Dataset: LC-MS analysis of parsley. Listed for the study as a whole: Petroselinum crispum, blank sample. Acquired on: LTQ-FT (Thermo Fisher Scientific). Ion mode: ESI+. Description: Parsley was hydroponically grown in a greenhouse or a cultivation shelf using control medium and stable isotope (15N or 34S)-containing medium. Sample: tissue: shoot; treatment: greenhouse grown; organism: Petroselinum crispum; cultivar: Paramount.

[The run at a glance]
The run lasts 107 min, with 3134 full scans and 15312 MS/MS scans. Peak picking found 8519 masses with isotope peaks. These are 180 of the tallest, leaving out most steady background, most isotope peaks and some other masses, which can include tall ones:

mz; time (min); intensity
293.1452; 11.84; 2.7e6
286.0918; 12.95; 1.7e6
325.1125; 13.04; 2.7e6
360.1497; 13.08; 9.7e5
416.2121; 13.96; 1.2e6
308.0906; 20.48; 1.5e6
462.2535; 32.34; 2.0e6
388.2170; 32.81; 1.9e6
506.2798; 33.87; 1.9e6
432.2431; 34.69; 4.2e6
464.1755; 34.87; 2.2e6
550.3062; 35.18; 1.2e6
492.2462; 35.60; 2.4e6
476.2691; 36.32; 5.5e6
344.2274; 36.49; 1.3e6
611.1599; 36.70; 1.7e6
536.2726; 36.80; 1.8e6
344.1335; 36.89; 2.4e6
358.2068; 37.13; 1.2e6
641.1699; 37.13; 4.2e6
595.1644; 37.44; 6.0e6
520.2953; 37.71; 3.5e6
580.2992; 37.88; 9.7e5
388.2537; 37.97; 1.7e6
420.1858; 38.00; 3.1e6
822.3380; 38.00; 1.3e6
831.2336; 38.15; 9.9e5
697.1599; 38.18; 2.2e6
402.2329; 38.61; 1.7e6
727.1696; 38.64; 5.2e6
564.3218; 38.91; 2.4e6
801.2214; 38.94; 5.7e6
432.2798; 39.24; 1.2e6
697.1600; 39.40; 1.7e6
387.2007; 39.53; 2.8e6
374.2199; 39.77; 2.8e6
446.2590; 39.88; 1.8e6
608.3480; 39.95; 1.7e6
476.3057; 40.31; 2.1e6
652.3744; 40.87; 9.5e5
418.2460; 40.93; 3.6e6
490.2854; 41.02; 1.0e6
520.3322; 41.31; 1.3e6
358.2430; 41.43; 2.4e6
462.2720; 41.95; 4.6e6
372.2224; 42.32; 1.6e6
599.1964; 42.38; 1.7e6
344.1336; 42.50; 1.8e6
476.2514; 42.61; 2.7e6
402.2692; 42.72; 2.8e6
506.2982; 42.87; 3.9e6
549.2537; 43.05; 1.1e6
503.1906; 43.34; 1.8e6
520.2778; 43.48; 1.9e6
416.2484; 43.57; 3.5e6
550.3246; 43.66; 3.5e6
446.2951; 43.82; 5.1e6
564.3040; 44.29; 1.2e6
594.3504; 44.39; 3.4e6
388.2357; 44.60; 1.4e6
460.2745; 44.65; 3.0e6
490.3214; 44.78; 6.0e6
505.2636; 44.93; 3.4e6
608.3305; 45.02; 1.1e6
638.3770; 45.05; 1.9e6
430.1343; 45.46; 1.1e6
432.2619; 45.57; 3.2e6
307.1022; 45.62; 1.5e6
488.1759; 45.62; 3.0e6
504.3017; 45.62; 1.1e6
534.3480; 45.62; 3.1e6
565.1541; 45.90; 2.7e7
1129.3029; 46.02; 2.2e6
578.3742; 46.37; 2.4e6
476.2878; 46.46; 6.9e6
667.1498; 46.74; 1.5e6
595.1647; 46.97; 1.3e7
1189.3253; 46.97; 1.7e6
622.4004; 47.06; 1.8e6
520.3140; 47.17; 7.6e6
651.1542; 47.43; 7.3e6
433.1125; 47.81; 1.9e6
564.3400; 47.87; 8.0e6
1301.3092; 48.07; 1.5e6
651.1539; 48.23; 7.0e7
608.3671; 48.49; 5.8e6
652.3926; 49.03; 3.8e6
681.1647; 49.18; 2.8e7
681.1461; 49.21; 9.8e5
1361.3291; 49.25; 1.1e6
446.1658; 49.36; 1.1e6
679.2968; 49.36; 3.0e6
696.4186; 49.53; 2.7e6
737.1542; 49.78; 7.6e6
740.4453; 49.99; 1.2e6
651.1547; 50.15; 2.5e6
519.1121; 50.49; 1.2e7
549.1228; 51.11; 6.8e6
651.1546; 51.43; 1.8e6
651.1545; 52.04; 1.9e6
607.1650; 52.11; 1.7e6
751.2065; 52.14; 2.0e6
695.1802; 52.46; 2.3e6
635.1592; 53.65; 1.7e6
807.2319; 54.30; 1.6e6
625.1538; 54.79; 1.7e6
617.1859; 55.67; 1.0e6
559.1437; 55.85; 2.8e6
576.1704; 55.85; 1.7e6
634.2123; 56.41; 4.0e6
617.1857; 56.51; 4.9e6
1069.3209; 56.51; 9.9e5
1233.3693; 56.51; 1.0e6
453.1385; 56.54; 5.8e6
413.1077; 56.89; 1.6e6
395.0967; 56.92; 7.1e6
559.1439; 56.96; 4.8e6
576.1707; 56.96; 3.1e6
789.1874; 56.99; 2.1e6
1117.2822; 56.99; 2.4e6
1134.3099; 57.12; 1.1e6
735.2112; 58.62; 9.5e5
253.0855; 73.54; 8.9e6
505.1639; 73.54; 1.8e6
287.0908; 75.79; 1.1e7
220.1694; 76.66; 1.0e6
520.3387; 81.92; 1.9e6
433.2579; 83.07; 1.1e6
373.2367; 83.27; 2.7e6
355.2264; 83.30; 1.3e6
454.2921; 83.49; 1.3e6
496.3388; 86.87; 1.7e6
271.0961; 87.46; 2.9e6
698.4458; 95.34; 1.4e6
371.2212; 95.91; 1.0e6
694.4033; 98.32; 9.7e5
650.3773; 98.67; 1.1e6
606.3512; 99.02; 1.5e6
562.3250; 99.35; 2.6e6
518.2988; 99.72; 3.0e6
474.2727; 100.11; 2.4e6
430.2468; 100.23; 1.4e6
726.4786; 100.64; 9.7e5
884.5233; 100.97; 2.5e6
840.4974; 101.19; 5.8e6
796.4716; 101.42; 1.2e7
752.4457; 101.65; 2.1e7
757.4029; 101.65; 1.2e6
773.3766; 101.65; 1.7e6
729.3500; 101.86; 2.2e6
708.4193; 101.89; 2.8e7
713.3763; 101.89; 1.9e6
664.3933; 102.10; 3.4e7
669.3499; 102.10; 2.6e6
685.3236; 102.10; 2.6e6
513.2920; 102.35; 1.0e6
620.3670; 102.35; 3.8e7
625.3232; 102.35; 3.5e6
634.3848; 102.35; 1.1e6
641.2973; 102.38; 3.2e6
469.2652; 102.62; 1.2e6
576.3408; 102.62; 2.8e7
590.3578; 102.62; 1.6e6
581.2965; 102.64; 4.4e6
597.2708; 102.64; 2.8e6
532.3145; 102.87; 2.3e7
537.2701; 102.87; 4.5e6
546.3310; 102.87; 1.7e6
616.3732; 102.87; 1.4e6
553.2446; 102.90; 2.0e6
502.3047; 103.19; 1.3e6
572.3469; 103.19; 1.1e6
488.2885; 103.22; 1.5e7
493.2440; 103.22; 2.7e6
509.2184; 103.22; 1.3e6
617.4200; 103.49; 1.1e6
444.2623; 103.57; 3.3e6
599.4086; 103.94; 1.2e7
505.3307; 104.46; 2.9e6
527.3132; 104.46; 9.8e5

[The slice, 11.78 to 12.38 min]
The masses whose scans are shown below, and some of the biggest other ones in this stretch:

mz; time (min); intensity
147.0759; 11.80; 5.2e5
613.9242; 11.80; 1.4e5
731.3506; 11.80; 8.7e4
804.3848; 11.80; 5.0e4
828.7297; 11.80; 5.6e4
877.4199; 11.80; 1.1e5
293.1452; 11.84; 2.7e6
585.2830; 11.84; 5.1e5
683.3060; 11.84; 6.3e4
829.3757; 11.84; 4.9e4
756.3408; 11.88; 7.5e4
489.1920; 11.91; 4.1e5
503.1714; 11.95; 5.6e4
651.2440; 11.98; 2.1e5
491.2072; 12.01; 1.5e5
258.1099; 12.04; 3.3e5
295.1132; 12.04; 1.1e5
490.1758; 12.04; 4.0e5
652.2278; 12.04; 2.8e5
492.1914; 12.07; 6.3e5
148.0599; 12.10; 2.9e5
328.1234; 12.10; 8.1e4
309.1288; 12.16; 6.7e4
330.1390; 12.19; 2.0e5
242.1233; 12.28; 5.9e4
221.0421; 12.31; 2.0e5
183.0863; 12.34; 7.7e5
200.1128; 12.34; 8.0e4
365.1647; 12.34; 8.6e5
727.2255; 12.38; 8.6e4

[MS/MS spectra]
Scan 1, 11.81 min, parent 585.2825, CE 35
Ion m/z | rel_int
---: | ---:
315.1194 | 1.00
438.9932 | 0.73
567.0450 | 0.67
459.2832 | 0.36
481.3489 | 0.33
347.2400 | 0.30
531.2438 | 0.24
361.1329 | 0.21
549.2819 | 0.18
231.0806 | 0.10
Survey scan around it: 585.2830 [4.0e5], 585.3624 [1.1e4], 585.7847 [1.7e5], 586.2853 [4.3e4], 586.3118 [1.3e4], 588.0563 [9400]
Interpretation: Reads as multiply charged ion. Another ion of the same compound would help confirm this.

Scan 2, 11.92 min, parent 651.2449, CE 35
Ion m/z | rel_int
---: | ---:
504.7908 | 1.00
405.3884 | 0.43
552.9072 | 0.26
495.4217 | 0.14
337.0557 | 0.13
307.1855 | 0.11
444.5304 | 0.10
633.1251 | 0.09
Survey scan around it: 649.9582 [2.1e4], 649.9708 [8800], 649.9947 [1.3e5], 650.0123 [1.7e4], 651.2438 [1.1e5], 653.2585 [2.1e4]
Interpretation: Tentative composition C23H43N2O19+. Some main peaks are unassigned, so the spectrum may be mixed.

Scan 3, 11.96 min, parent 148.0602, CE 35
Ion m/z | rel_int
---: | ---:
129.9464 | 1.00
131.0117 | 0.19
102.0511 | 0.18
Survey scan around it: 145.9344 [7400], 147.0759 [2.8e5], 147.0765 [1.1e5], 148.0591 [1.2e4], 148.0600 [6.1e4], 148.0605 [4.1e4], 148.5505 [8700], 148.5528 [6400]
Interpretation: Tentative composition C5H10NO4+. Some main peaks are unassigned, so the spectrum may be mixed. The spectrum may be mixed.

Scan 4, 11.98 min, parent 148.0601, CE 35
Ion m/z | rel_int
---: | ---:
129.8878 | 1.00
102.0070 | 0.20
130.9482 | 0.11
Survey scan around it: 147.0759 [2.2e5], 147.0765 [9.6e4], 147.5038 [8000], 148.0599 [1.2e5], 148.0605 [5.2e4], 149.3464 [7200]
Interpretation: Tentative composition C5H10NO4+. Some main peaks are unassigned, so the spectrum may be mixed.

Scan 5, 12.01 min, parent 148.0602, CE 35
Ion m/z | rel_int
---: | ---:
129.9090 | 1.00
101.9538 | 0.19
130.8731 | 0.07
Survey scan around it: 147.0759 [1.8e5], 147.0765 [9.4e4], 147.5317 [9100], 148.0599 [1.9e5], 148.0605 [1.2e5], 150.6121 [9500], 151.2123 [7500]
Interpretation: Tentative composition C5H10NO4+. Some main peaks are unassigned, so the spectrum may be mixed.

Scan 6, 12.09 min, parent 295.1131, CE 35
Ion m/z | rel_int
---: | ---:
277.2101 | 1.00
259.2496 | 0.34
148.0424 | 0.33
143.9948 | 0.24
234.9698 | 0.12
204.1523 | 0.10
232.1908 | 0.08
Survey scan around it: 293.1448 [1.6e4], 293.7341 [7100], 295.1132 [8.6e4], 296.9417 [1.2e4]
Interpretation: Tentative composition C10H19N2O8+. Another ion of the same compound would help confirm this. Some main peaks are unassigned, so the spectrum may be mixed.

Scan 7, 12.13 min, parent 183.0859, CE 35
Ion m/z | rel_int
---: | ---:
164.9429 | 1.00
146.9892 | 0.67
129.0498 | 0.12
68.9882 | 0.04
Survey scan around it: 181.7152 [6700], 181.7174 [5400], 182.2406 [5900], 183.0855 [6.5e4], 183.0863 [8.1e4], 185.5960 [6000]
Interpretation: Tentative composition C6H15O6+. A better scan would help confirm this. Some main peaks are unassigned, so the spectrum may be mixed.

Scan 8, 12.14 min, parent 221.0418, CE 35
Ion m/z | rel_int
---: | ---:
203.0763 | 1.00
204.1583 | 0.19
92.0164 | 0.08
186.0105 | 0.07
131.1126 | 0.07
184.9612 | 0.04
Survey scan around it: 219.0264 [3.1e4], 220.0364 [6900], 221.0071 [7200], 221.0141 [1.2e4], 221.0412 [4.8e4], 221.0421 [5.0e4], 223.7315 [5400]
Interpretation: Tentative composition C6H14KO6+. Another ion of the same compound would help confirm this. Some main peaks are unassigned, so the spectrum may be mixed. The spectrum may be mixed.

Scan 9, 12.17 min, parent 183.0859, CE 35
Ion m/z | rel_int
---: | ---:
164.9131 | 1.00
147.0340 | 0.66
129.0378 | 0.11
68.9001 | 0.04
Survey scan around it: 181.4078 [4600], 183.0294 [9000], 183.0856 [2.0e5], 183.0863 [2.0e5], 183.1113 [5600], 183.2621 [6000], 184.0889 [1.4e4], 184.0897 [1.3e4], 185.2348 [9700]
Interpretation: Appears at about the same time as scan 8, and the two masses fit one molecule, C6H14O6, as [M+K]+ there and [M+H]+ here. So this ion is probably C6H15O6+.

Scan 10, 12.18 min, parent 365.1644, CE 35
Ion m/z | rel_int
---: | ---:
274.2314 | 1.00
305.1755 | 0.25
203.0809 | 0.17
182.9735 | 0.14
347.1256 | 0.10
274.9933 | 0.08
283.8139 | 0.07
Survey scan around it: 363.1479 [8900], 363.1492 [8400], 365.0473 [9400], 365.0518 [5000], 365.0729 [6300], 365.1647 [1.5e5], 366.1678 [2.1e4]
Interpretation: Tentative composition C12H29O12+. Another ion of the same compound would help confirm this. Some main peaks are unassigned, so the spectrum may be mixed.

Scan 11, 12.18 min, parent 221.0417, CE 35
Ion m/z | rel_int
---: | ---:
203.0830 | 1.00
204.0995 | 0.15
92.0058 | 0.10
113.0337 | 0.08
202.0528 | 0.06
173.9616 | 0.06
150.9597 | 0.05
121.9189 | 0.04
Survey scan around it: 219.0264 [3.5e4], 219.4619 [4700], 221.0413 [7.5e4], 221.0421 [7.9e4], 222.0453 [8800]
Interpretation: Tentative composition C6H14KO6+. Another ion of the same compound would help confirm this. Some main peaks are unassigned, so the spectrum may be mixed.

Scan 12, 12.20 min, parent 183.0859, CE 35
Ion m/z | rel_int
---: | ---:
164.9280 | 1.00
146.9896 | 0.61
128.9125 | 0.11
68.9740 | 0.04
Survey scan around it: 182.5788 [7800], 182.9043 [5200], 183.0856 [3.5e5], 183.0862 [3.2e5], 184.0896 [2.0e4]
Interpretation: Elutes with scan 8, and the two masses fit one molecule, C6H14O6, as [M+K]+ there and [M+H]+ here. So this ion is probably C6H15O6+.

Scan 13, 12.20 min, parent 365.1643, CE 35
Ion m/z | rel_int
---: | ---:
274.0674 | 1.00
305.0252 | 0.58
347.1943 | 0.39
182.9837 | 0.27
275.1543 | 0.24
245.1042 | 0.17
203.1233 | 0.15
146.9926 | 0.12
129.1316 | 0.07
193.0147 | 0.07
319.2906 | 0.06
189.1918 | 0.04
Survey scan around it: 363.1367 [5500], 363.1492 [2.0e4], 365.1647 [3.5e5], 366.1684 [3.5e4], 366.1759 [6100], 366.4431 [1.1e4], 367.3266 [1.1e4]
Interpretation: Tentative composition C12H29O12+. Another ion of the same compound would help confirm this. Some main peaks are unassigned, so the spectrum may be mixed.

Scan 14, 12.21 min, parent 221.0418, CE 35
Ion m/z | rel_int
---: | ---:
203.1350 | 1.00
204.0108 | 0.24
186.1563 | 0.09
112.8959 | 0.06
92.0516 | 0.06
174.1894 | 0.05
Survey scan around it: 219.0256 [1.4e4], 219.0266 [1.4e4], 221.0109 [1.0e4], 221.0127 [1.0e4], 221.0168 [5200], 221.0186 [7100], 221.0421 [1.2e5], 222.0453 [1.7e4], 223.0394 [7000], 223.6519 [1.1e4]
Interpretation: Tentative composition C6H14KO6+. Another ion of the same compound would help confirm this. Some main peaks are unassigned, so the spectrum may be mixed.

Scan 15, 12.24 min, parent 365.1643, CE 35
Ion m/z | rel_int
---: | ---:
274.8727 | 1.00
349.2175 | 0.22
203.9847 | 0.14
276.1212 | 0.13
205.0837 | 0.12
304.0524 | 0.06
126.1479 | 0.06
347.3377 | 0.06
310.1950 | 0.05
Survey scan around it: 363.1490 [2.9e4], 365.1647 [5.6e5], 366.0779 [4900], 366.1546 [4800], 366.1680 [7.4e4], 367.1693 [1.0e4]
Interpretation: Tentative composition C12H29O12+. Another ion of the same compound would help confirm this. Some main peaks are unassigned, so the spectrum may be mixed.

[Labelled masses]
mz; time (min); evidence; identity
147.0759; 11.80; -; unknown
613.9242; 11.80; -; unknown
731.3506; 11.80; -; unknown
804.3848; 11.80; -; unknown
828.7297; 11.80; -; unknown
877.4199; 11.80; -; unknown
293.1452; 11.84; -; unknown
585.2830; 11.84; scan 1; probably a multiply charged ion
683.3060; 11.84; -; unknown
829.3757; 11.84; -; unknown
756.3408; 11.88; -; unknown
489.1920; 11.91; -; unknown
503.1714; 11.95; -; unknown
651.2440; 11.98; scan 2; tentatively C23H43N2O19+ (the spectrum may be mixed)
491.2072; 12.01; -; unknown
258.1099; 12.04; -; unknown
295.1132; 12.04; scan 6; tentatively C10H19N2O8+ (the spectrum may be mixed)
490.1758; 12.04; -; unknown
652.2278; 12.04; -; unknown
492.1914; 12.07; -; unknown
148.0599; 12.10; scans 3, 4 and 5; tentatively C5H10NO4+ (the spectrum may be mixed)
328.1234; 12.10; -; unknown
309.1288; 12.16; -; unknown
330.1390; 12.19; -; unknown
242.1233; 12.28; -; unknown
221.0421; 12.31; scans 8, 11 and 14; tentatively C6H14KO6+ (the spectrum may be mixed), which with 183.0863 and 200.1128 fits [M+K]+ of C6H14O6
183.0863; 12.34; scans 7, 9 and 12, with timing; probably [M+H]+ of the molecule that gives 221.0421 (tentatively C6H14O6)
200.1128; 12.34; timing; probably [M+NH4]+ of the molecule that gives 221.0421 (tentatively C6H14O6)
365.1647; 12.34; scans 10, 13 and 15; tentatively C12H29O12+ (the spectrum may be mixed)
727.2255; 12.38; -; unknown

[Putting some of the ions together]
- At 12.31 min, 3 masses probably come from one molecule, C6H14O6: 221.0421 [M+K]+, 183.0863 [M+H]+ and 200.1128 [M+NH4]+.